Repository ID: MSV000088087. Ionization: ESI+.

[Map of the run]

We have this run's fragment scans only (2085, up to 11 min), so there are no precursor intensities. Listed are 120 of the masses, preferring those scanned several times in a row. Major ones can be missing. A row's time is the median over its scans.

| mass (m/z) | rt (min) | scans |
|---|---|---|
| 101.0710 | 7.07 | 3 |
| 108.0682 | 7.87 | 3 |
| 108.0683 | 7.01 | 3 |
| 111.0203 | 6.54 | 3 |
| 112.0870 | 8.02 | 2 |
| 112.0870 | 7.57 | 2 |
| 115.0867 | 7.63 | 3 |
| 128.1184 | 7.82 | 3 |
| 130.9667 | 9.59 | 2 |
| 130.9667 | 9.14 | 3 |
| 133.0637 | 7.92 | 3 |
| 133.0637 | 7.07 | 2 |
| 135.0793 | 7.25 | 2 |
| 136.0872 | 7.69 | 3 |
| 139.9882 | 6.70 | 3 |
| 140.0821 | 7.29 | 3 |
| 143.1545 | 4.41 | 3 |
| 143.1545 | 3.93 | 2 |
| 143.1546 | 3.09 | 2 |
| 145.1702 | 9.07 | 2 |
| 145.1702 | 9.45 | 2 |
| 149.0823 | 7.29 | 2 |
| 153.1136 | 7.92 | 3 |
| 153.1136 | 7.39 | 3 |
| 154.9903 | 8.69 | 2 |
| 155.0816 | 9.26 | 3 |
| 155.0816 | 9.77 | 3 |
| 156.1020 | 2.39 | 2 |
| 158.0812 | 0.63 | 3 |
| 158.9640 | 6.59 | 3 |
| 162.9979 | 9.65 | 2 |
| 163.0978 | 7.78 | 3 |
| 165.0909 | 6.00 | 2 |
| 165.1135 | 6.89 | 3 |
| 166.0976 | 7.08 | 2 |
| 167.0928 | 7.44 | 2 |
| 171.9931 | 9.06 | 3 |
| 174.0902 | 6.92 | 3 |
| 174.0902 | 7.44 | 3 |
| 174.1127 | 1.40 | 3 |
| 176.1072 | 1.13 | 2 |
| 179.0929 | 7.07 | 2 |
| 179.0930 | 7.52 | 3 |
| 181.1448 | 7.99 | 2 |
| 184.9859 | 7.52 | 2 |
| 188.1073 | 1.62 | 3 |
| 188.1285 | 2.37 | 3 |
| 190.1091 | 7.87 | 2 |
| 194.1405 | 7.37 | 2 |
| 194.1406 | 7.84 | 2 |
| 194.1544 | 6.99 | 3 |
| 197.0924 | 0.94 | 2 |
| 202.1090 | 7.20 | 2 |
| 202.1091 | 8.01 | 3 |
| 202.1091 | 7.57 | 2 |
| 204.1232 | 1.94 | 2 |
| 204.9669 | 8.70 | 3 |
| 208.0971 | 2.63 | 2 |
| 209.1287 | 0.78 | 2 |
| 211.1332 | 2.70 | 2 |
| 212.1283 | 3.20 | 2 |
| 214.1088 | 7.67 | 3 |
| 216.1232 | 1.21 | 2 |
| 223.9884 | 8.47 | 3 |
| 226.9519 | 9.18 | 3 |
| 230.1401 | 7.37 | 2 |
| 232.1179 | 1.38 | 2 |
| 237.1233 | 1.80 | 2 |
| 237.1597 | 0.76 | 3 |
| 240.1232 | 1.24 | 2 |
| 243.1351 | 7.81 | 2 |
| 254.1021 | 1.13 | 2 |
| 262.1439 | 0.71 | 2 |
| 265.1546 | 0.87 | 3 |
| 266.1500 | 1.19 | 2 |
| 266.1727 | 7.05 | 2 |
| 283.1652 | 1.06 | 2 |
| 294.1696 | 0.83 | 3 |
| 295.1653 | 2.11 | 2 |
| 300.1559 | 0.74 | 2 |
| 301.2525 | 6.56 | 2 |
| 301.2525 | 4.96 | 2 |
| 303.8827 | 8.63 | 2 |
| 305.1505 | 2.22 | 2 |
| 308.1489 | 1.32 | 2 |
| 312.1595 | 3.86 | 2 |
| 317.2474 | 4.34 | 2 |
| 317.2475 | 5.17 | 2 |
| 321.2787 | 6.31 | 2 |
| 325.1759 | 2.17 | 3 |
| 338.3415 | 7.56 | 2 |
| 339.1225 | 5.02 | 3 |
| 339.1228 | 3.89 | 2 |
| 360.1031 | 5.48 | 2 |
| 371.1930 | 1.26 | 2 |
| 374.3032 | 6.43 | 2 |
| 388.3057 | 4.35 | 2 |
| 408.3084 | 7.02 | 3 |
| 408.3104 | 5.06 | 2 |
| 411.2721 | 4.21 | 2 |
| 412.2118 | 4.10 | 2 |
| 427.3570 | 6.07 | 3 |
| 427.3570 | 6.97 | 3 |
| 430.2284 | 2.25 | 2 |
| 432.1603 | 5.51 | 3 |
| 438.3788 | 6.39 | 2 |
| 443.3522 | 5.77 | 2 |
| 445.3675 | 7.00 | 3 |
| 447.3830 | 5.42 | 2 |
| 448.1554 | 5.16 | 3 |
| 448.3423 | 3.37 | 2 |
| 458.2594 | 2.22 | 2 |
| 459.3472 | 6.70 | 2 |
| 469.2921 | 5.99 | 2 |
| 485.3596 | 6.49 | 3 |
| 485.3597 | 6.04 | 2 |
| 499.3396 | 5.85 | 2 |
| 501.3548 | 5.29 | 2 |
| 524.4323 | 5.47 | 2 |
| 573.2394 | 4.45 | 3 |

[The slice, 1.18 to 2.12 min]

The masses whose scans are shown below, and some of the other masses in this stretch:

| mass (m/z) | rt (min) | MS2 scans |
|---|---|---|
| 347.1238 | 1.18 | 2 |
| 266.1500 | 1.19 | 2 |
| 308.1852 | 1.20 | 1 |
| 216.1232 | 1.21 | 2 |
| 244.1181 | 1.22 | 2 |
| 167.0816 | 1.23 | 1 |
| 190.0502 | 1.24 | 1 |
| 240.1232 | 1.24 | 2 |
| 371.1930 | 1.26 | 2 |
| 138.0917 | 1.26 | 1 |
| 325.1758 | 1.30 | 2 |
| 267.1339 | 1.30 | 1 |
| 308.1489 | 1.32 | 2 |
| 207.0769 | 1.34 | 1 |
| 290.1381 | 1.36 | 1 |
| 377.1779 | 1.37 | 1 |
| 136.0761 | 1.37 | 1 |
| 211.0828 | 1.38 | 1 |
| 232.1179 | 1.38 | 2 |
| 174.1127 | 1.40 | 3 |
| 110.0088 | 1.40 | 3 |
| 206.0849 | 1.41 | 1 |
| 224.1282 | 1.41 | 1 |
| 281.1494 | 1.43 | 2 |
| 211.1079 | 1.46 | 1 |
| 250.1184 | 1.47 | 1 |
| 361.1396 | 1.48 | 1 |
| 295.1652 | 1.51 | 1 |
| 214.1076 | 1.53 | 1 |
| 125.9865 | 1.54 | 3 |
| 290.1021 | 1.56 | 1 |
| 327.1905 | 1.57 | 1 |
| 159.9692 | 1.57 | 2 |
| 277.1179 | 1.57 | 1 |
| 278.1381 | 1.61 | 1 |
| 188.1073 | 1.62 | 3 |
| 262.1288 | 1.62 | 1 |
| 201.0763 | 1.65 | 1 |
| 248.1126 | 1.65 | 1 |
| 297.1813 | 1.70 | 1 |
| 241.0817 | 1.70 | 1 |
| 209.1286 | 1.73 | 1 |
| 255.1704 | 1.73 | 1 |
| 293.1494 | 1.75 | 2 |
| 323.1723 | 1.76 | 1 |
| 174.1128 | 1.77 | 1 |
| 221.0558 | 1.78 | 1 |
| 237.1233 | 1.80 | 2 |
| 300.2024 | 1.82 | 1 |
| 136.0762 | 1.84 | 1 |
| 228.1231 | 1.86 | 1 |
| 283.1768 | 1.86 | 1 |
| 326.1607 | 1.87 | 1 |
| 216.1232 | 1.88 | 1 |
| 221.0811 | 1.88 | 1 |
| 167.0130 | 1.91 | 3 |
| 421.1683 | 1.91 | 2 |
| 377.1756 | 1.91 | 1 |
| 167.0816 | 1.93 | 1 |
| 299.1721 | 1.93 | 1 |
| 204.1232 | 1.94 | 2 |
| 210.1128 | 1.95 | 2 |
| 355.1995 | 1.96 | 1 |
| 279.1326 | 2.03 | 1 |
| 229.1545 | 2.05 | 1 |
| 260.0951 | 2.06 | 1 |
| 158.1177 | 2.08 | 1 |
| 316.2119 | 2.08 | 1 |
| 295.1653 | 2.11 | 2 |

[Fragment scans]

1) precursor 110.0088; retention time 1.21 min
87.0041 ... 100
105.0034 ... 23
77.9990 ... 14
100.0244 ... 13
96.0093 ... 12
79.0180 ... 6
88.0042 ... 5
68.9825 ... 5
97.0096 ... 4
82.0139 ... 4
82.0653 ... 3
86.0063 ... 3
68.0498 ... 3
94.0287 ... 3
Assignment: Probably not a sample metabolite as such: magnesium adduct ion, MgC3H4NO2+.

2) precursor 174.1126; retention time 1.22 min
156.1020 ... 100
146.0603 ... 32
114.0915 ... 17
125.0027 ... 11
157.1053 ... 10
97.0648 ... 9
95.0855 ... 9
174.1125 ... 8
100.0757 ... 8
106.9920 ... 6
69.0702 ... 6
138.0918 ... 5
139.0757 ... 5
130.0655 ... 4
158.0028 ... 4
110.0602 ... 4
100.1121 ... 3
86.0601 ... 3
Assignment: Likely formula C8H15NO3 ([M+H]+, ion C8H16NO3+).
Peaks: 69.0702 C5H9+ (C3H7NO3 lost); 95.0855 C7H11+ (CH5NO3 lost); 97.0648 C6H9O+ (C2H7NO2 lost); 100.0757 C5H10NO+ (C3H6O2 lost); 114.0915 C6H12NO+ (C2H4O2 lost); 138.0918 C8H12NO+ (2 H2O lost); 139.0757 C8H11O2+ (H2O + NH3 lost); 156.1020 C8H14NO2+ (H2O lost); 174.1125 precursor
Ranked candidates for C8H15NO3 [M+H]+: 8-amino-3-oxooctanoic acid, NCCCCCC(=O)CC(=O)O 10%; none of these 90%

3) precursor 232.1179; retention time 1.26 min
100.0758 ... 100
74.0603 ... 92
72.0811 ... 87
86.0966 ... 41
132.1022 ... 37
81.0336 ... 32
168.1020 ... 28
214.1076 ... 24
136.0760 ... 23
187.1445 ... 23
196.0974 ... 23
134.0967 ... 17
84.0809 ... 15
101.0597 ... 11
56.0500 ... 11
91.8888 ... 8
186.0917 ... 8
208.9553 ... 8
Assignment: The ion is C10H18NO5+. This scan alone may not settle the call.
Peaks: 56.0500 C3H6N+ (C7H12O5 lost); 72.0811 C4H10N+ (C6H8O5 lost); 74.0603 C3H8NO+ (C7H10O4 lost); 81.0336 C5H5O+ (C5H13NO4 lost); 84.0809 C5H10N+ (C5H8O5 lost); 86.0966 C5H12N+ (C5H6O5 lost); 100.0758 C5H10NO+ (C5H8O4 lost); 101.0597 C5H9O2+ (C5H9NO3 lost); 132.1022 C6H14NO2+ (C4H4O3 lost); 134.0967 C9H12N+; 136.0760 C8H10NO+; 168.1020 C9H14NO2+ (CH2O2 + H2O lost); 196.0974 C10H14NO3+ (2 H2O lost); 214.1076 C10H16NO4+ (H2O lost)

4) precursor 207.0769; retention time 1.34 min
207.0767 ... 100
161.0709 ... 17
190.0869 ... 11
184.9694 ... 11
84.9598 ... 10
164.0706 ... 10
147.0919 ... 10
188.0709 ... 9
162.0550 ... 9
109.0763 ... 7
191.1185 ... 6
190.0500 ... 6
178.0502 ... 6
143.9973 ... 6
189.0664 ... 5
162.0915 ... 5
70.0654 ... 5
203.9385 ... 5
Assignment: Best ion formula, uncertain: C10H11N2O3+.

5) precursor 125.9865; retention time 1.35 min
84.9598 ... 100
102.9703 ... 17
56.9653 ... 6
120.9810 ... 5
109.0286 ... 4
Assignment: Probably not a sample metabolite as such: calcium adduct ion, CaC3H4NO2+.

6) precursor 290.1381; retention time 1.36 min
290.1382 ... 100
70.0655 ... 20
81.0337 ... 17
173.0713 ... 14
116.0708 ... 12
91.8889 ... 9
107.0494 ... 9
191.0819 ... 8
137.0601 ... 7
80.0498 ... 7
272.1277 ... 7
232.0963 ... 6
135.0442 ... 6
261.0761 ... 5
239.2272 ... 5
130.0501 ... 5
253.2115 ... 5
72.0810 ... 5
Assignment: Best ion formula, uncertain: C16H20NO4+. This scan alone may not settle the call.
Peaks: 70.0655 C4H8N+; 72.0810 C4H10N+; 80.0498 C5H6N+; 81.0337 C5H5O+; 107.0494 C7H7O+ (C9H13NO3 lost); 116.0708 C5H10NO2+ (C11H10O2 lost); 130.0501 C5H8NO3+ (C11H12O lost); 135.0442 C8H7O2+ (C8H13NO2 lost); 137.0601 C8H9O2+ (C8H11NO2 lost); 232.0963 C13H14NO3+ (C3H6O lost); 272.1277 C16H18NO3+ (H2O lost); 290.1382 precursor

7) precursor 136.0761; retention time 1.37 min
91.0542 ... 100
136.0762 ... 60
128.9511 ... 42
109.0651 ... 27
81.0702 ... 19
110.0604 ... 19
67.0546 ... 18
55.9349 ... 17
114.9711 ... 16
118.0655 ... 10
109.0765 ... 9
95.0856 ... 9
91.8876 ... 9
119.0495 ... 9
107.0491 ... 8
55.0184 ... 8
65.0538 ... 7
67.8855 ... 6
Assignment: The ion is C8H10NO+.
Peaks: 55.0184 C3H3O+ (C5H7N lost); 67.0546 C5H7+ (C3H3NO lost); 81.0702 C6H9+ (C2HNO lost); 91.0542 C7H7+ (CH3NO lost); 107.0491 C7H7O+ (CH3N lost); 109.0651 C7H9O+ (HCN lost); 110.0604 C6H8NO+ (C2H2 lost); 118.0655 C8H8N+ (H2O lost); 119.0495 C8H7O+ (NH3 lost); 136.0762 precursor

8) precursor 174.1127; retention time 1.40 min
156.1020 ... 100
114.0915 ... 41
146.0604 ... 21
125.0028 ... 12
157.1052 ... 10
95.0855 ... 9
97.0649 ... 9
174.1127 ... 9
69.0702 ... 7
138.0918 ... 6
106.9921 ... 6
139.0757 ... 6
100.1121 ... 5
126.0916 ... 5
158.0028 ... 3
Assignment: Likely formula C8H15NO3 ([M+H]+, ion C8H16NO3+).
Peaks: 69.0702 C5H9+ (C3H7NO3 lost); 95.0855 C7H11+ (CH5NO3 lost); 97.0649 C6H9O+ (C2H7NO2 lost); 100.1121 C6H14N+ (C2H2O3 lost); 114.0915 C6H12NO+ (C2H4O2 lost); 126.0916 C7H12NO+ (CH4O2 lost); 138.0918 C8H12NO+ (2 H2O lost); 139.0757 C8H11O2+ (H2O + NH3 lost); 156.1020 C8H14NO2+ (H2O lost); 174.1127 precursor
Ranked candidates for C8H15NO3 [M+H]+: 8-amino-3-oxooctanoic acid, NCCCCCC(=O)CC(=O)O 10%; none of these 90%

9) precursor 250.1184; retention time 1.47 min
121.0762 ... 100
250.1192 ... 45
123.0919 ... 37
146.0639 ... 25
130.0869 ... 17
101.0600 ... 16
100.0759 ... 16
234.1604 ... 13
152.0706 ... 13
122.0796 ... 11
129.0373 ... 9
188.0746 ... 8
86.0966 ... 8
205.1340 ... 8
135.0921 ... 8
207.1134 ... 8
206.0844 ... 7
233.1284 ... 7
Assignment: Best ion formula, uncertain: C12H16N3O3+.
Peaks: 86.0966 C5H12N+ (C7H4N2O3 lost); 100.0759 C5H10NO+ (C7H6N2O2 lost); 101.0600 C5H9O2+ (C7H7N3O lost); 121.0762 C7H9N2+ (C5H7NO3 lost); 123.0919 C7H11N2+ (C5H5NO3 lost); 130.0869 C6H12NO2+ (C6H4N2O lost); 135.0921 C8H11N2+ (C4H5NO3 lost); 152.0706 C8H10NO2+ (C4H6N2O lost); 207.1134 C11H15N2O2+ (HNCO lost); 250.1192 precursor

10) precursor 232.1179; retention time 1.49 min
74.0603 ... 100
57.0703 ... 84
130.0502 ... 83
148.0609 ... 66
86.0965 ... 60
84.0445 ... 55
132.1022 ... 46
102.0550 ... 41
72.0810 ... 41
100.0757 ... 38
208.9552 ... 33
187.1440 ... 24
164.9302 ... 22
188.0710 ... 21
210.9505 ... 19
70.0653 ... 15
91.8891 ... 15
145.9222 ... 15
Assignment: Likely formula C10H17NO5 ([M+H]+, ion C10H18NO5+).
Peaks: 57.0703 C4H9+ (C6H9NO5 lost); 70.0653 C4H8N+ (C6H10O5 lost); 72.0810 C4H10N+ (C6H8O5 lost); 74.0603 C3H8NO+ (C7H10O4 lost); 84.0445 C4H6NO+ (C6H12O4 lost); 86.0965 C5H12N+ (C5H6O5 lost); 100.0757 C5H10NO+ (C5H8O4 lost); 102.0550 C4H8NO2+ (C6H10O3 lost); 130.0502 C5H8NO3+ (C5H10O2 lost); 132.1022 C6H14NO2+ (C4H4O3 lost); 148.0609 C5H10NO4+ (C5H8O lost)
Ranked candidates for C10H17NO5 [M+H]+: CC(C)CC(=O)NC(CCC(=O)O)C(=O)O 14%; 2-(2-methylbutanoylamino)pentanedioic acid, CCC(C)C(=O)NC(CCC(=O)O)C(=O)O 4%; none of these 82%

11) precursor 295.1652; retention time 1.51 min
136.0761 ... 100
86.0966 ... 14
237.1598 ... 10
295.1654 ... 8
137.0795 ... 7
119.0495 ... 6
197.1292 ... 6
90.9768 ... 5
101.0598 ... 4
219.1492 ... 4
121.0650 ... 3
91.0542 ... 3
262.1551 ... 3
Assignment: [M+H]+ of C15H22N2O4. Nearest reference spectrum H-Tyr-Leu-OH, CC(C)CC(NC(=O)C(N)Cc1ccc(O)cc1)C(=O)O; the fit is partial, so an isomer is as likely. The spectrum does not separate it from H-Tyr-Ile-OH (CCC(C)C(NC(=O)C(N)Cc1ccc(O)cc1)C(=O)O).
Peaks: 86.0966 C5H12N+; 91.0542 C7H7+; 119.0495 C8H7O+ (C7H16N2O3 lost); 121.0650 C8H9O+ (C7H14N2O3 lost); 136.0761 C8H10NO+ (C7H13NO3 lost); 295.1654 precursor

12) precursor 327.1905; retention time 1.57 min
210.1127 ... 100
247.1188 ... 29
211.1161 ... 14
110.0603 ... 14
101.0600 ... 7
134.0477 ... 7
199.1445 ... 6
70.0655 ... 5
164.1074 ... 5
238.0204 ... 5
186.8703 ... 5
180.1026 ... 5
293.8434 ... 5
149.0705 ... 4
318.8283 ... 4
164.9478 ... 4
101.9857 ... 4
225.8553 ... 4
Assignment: Small ions: 164.1074 C10H14NO+, 110.0603 C6H8NO+, 101.0600 C5H9O2+, 70.0655 C4H8N+. No confident formula. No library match.

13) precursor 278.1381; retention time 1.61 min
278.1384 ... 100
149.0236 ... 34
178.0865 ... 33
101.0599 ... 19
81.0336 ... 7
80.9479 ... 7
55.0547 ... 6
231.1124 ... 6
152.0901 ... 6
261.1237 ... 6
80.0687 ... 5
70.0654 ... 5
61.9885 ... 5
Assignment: Small ions: 101.0599 C5H9O2+, 81.0336 C5H5O+, 70.0654 C4H8N+, 55.0547 C4H7+. Candidate ion formulas, none certain: C15H20NO4+, score 0.29. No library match.

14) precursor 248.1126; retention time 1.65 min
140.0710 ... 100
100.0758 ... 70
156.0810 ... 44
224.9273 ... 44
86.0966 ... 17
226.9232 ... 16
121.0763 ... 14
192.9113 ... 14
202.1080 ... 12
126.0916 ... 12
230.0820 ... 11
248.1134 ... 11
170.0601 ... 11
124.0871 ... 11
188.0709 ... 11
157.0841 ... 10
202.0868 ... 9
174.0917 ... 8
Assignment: Likely formula C10H17NO6 ([M+H]+, ion C10H18NO6+).
Peaks: 86.0966 C5H12N+ (C5H6O6 lost); 100.0758 C5H10NO+ (C5H8O5 lost); 126.0916 C7H12NO+ (C3H6O5 lost); 140.0710 C7H10NO2+ (C3H8O4 lost); 202.1080 C9H16NO4+ (CH2O2 lost); 248.1134 precursor

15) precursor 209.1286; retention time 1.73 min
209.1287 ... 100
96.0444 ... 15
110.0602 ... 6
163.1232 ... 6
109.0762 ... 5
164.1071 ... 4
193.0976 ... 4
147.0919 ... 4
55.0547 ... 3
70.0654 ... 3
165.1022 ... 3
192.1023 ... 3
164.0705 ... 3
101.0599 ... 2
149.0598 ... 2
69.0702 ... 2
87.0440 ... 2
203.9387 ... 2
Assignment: Best ion formula, uncertain: C11H17N2O2+.
Peaks: 55.0547 C4H7+ (C7H10N2O2 lost); 69.0702 C5H9+ (C6H8N2O2 lost); 70.0654 C4H8N+ (C7H9NO2 lost); 87.0440 C4H7O2+ (C7H10N2 lost); 96.0444 C5H6NO+ (C6H11NO lost); 101.0599 C5H9O2+ (C6H8N2 lost); 109.0762 C6H9N2+ (C5H8O2 lost); 110.0602 C6H8NO+ (C5H9NO lost); 147.0919 C9H11N2+ (C2H6O2 lost); 149.0598 C9H9O2+ (C2H8N2 lost); 163.1232 C10H15N2+ (CH2O2 lost); 164.0705 C9H10NO2+ (C2H7N lost); 164.1071 C10H14NO+ (CH3NO lost); 165.1022 C9H13N2O+ (C2H4O lost); 192.1023 C11H14NO2+ (NH3 lost); 193.0976 C10H13N2O2+ (CH4 lost); 209.1287 precursor

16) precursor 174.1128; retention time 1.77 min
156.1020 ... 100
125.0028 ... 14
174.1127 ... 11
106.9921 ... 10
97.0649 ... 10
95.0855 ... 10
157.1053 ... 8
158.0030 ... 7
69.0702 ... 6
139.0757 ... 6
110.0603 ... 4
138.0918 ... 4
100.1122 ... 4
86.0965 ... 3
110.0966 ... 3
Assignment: Likely formula C8H15NO3 ([M+H]+, ion C8H16NO3+).
Peaks: 69.0702 C5H9+ (C3H7NO3 lost); 95.0855 C7H11+ (CH5NO3 lost); 97.0649 C6H9O+ (C2H7NO2 lost); 110.0603 C6H8NO+; 139.0757 C8H11O2+ (H2O + NH3 lost); 156.1020 C8H14NO2+ (H2O lost); 174.1127 precursor
Ranked candidates for C8H15NO3 [M+H]+: 8-amino-3-oxooctanoic acid, NCCCCCC(=O)CC(=O)O 10%; none of these 90%

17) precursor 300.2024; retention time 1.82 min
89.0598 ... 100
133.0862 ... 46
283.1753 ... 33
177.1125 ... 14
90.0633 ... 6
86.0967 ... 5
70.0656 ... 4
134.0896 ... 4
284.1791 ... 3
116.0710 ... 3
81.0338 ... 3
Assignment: [M+NH4]+ of C12H26O7: Hexaethylene glycol, OCCOCCOCCOCCOCCOCCO.
Peaks: 89.0598 C4H9O2+ (piece *CCOCCO); 133.0862 C6H13O3+ (piece *CCOCCOCCO); 283.1753 C12H27O7+ (NH3 lost)
Ranked candidates for C12H26O7 [M+NH4]+: Hexaethylene glycol, OCCOCCOCCOCCOCCOCCO 91%; none of these 9%

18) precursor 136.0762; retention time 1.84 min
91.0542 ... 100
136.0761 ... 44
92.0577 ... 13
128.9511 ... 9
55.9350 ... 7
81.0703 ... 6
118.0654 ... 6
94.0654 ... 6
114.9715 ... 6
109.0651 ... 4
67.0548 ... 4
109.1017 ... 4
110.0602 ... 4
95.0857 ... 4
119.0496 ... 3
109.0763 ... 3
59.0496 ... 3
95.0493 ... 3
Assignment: The ion is C8H10NO+.
Peaks: 67.0548 C5H7+ (C3H3NO lost); 81.0703 C6H9+ (C2HNO lost); 91.0542 C7H7+ (CH3NO lost); 94.0654 C6H8N+ (C2H2O lost); 109.0651 C7H9O+ (HCN lost); 118.0654 C8H8N+ (H2O lost); 136.0761 precursor

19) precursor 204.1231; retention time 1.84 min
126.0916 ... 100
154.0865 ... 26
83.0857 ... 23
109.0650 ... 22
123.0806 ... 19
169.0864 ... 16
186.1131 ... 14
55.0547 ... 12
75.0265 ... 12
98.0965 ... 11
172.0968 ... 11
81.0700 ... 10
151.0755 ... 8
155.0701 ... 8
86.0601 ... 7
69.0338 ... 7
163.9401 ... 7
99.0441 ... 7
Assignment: The ion is C9H18NO4+.
Peaks: 55.0547 C4H7+ (C5H11NO4 lost); 69.0338 C4H5O+ (C5H13NO3 lost); 81.0700 C6H9+ (C3H9NO4 lost); 83.0857 C6H11+ (C3H7NO4 lost); 86.0601 C4H8NO+ (C5H10O3 lost); 98.0965 C6H12N+ (C3H6O4 lost); 99.0441 C5H7O2+ (C4H11NO2 lost); 109.0650 C7H9O+; 123.0806 C8H11O+; 126.0916 C7H12NO+ (C2H6O3 lost); 151.0755 C9H11O2+ (2 H2O + NH3 lost); 154.0865 C8H12NO2+; 155.0701 C8H11O3+; 169.0864 C9H13O3+ (H2O + NH3 lost); 172.0968 C8H14NO3+ (CH4O lost); 186.1131 C9H16NO3+ (H2O lost)

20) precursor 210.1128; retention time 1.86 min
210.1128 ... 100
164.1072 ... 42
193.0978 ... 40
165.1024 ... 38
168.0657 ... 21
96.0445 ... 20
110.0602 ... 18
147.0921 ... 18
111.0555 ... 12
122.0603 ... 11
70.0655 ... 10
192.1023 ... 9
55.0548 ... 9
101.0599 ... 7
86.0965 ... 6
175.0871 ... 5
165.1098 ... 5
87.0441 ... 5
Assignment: Likely formula C11H15NO3 ([M+H]+, ion C11H16NO3+).
Peaks: 55.0548 C4H7+ (C7H9NO3 lost); 70.0655 C4H8N+ (C7H8O3 lost); 86.0965 C5H12N+ (C6H4O3 lost); 87.0441 C4H7O2+ (C7H9NO lost); 96.0445 C5H6NO+ (C6H10O2 lost); 101.0599 C5H9O2+ (C6H7NO lost); 110.0602 C6H8NO+ (C5H8O2 lost); 122.0603 C7H8NO+ (C4H8O2 lost); 164.1072 C10H14NO+ (CH2O2 lost); 168.0657 C8H10NO3+ (C3H6 lost); 192.1023 C11H14NO2+ (H2O lost); 210.1128 precursor

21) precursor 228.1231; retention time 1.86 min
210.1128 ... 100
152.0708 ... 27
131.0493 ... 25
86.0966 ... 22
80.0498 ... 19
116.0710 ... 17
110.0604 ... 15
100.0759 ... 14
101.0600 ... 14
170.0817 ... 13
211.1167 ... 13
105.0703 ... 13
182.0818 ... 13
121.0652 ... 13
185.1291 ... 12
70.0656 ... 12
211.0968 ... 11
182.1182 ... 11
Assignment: The ion is C11H18NO4+.
Peaks: 70.0656 C4H8N+ (C7H10O4 lost); 80.0498 C5H6N+ (C6H12O4 lost); 86.0966 C5H12N+ (C6H6O4 lost); 100.0759 C5H10NO+ (C6H8O3 lost); 101.0600 C5H9O2+ (C6H9NO2 lost); 105.0703 C8H9+ (C3H9NO4 lost); 110.0604 C6H8NO+ (C5H10O3 lost); 116.0710 C5H10NO2+ (C6H8O2 lost); 121.0652 C8H9O+ (C3H9NO3 lost); 131.0493 C9H7O+; 152.0708 C8H10NO2+ (C3H8O2 lost); 170.0817 C8H12NO3+ (C3H6O lost); 182.0818 C9H12NO3+ (C2H6O lost); 182.1182 C10H16NO2+ (CH2O2 lost); 210.1128 C11H16NO3+ (H2O lost); 211.0968 C11H15O4+ (NH3 lost)

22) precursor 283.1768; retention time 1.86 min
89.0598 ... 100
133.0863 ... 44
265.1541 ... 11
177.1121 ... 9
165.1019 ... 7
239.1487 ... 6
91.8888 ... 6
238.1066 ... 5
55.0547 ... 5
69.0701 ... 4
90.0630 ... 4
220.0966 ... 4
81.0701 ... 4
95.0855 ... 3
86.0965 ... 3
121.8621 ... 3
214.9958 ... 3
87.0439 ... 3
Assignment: Comes out with scan 17, and together they fit one molecule, C12H26O7, as [M+NH4]+ there and [M+H]+ here. Without that clue: Best ion formula, uncertain: C13H23N4O3+. This spectrum alone may not be enough to confirm it.
Peaks: 55.0547 C4H7+; 69.0701 C5H9+; 165.1019 C9H13N2O+ (C4H10N2O2 lost)

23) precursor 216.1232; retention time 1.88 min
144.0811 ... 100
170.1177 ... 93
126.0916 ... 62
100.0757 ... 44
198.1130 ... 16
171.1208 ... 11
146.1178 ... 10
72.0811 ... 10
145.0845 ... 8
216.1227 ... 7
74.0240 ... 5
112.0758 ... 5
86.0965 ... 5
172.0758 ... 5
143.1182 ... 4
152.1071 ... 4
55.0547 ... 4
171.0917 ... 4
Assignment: Likely formula C10H17NO4 ([M+H]+, ion C10H18NO4+).
Peaks: 72.0811 C4H10N+ (C6H8O4 lost); 74.0240 C2H4NO2+ (C8H14O2 lost); 86.0965 C5H12N+ (C5H6O4 lost); 100.0757 C5H10NO+ (C5H8O3 lost); 112.0758 C6H10NO+ (C4H8O3 lost); 126.0916 C7H12NO+ (C3H6O3 lost); 144.0811 C10H10N+; 146.1178 C7H16NO2+ (C3H2O2 lost); 170.1177 C9H16NO2+ (CH2O2 lost); 198.1130 C10H16NO3+ (H2O lost); 216.1227 precursor

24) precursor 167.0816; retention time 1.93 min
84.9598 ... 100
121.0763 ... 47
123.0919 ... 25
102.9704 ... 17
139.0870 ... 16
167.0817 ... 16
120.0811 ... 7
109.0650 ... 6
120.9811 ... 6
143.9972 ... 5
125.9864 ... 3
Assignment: Likely formula C8H10N2O2 ([M+H]+, ion C8H11N2O2+).

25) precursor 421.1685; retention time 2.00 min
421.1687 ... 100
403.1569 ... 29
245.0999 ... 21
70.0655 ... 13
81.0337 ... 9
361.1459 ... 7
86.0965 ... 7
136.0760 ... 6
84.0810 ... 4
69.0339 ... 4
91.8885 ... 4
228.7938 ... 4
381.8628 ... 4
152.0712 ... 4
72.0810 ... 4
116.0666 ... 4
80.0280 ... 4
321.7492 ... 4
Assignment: [M+H]+ of C20H22F2N4O4; best candidate, uncertain: CC(N)C(=O)NC1CCN(c2c(F)cc3c(=O)c(C(=O)O)cn(C4CC4)c3c2F)C1. Likely class: Quinolines and derivatives.
Peaks: 69.0339 C4H5O+; 70.0655 C4H8N+; 72.0810 C4H10N+; 81.0337 C5H5O+; 84.0810 C5H10N+; 86.0965 C5H12N+; 403.1569 C20H21F2N4O3+ (H2O lost); 421.1687 precursor
Ranked candidates for C20H22F2N4O4 [M+H]+: CC(N)C(=O)NC1CCN(c2c(F)cc3c(=O)c(C(=O)O)cn(C4CC4)c3c2F)C1 60%; none of these 40%

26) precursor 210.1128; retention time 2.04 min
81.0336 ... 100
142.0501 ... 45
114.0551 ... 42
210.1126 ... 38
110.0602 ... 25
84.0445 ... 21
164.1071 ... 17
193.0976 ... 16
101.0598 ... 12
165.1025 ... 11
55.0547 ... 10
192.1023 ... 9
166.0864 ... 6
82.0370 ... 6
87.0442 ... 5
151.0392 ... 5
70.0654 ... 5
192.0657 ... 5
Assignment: The ion is C11H16NO3+.
Peaks: 55.0547 C4H7+ (C7H9NO3 lost); 70.0654 C4H8N+ (C7H8O3 lost); 81.0336 C5H5O+ (C6H11NO2 lost); 84.0445 C4H6NO+ (C7H10O2 lost); 87.0442 C4H7O2+ (C7H9NO lost); 101.0598 C5H9O2+ (C6H7NO lost); 110.0602 C6H8NO+ (C5H8O2 lost); 114.0551 C5H8NO2+ (C6H8O lost); 142.0501 C6H8NO3+ (C5H8 lost); 151.0392 C8H7O3+ (C3H9N lost); 164.1071 C10H14NO+ (CH2O2 lost); 166.0864 C9H12NO2+ (C2H4O lost); 192.1023 C11H14NO2+ (H2O lost); 210.1126 precursor

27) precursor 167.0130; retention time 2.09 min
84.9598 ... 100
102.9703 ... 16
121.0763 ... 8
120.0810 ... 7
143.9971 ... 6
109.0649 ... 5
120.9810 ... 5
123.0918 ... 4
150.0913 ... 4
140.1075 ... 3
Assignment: Likely inorganic or metal-containing ion.

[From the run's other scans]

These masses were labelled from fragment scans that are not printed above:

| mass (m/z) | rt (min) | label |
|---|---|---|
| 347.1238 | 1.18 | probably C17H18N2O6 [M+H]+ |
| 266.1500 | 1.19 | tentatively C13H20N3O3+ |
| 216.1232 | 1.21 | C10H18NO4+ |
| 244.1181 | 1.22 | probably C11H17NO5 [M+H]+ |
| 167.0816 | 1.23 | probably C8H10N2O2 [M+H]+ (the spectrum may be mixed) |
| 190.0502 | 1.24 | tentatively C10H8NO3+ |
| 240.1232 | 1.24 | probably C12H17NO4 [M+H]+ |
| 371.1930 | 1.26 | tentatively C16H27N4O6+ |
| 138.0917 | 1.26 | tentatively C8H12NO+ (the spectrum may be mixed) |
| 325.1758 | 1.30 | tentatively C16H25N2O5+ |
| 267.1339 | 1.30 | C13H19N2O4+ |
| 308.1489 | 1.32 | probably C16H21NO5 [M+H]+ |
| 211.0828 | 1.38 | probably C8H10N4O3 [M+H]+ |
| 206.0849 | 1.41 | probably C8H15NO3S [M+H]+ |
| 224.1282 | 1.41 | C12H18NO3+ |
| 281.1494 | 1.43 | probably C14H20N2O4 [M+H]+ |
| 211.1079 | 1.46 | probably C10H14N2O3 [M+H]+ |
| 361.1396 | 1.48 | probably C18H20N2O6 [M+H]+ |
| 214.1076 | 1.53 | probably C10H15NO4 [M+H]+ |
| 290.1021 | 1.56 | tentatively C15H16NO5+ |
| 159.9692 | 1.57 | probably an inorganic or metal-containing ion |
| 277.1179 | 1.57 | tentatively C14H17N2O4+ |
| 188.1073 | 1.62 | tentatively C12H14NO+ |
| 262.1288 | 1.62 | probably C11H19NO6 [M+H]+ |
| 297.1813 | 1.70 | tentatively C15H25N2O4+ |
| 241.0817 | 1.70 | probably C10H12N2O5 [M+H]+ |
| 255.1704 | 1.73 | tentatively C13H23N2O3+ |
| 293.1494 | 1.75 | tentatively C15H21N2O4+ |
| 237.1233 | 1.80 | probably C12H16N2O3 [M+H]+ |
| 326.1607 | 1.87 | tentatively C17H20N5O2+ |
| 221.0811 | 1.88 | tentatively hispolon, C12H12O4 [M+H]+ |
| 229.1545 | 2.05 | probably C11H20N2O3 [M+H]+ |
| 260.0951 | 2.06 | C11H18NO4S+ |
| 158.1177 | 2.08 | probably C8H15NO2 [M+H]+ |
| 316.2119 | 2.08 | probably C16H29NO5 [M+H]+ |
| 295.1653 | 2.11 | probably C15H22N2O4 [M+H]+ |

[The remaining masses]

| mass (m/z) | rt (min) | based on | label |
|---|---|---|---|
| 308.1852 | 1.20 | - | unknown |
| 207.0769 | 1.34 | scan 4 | tentatively C10H11N2O3+ |
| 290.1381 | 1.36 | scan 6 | tentatively C16H20NO4+ |
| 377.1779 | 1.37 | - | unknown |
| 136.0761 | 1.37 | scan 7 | C8H10NO+ |
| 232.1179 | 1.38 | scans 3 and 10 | probably C10H17NO5 [M+H]+ |
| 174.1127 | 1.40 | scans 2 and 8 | probably C8H15NO3 [M+H]+ |
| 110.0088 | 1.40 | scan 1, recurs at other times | probably a magnesium adduct ion (perhaps background, or a peak's tail) |
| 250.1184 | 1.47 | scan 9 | tentatively C12H16N3O3+ |
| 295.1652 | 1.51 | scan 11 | tentatively H-Tyr-Leu-OH or an isomer, C15H22N2O4 [M+H]+ |
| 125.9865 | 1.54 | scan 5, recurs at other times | probably a calcium adduct ion (perhaps background, or a peak's tail) |
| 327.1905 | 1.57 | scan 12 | unknown |
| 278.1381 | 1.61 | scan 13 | unknown |
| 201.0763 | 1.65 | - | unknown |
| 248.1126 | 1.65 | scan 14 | probably C10H17NO6 [M+H]+ |
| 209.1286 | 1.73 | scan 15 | tentatively C11H17N2O2+ |
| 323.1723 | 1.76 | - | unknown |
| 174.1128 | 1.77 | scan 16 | probably C8H15NO3 [M+H]+ |
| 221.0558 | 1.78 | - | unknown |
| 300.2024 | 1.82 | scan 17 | Hexaethylene glycol, C12H26O7 [M+NH4]+, usually a lab contaminant |
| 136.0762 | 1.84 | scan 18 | C8H10NO+ |
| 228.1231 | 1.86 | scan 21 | C11H18NO4+ |
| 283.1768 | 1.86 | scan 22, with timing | tentatively C13H23N4O3+, though it may just be [M+H]+ of the molecule that gives 300.2024 (Hexaethylene glycol), usually a lab contaminant |
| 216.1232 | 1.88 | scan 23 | probably C10H17NO4 [M+H]+ |
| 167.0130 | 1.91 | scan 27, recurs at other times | probably an inorganic or metal-containing ion (perhaps background, or a peak's tail) |
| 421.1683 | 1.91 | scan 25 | tentatively CC(N)C(=O)NC1CCN(c2c(F)cc3c(=O)c(C(=O)O)cn(C4CC4)c3c2F)C1, C20H22F2N4O4 [M+H]+ |
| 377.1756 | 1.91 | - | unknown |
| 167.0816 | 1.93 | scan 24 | probably C8H10N2O2 [M+H]+ |
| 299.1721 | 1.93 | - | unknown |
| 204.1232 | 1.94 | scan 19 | C9H18NO4+ |
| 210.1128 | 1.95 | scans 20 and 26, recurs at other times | probably C11H15NO3 [M+H]+ (perhaps background, or a peak's tail) |
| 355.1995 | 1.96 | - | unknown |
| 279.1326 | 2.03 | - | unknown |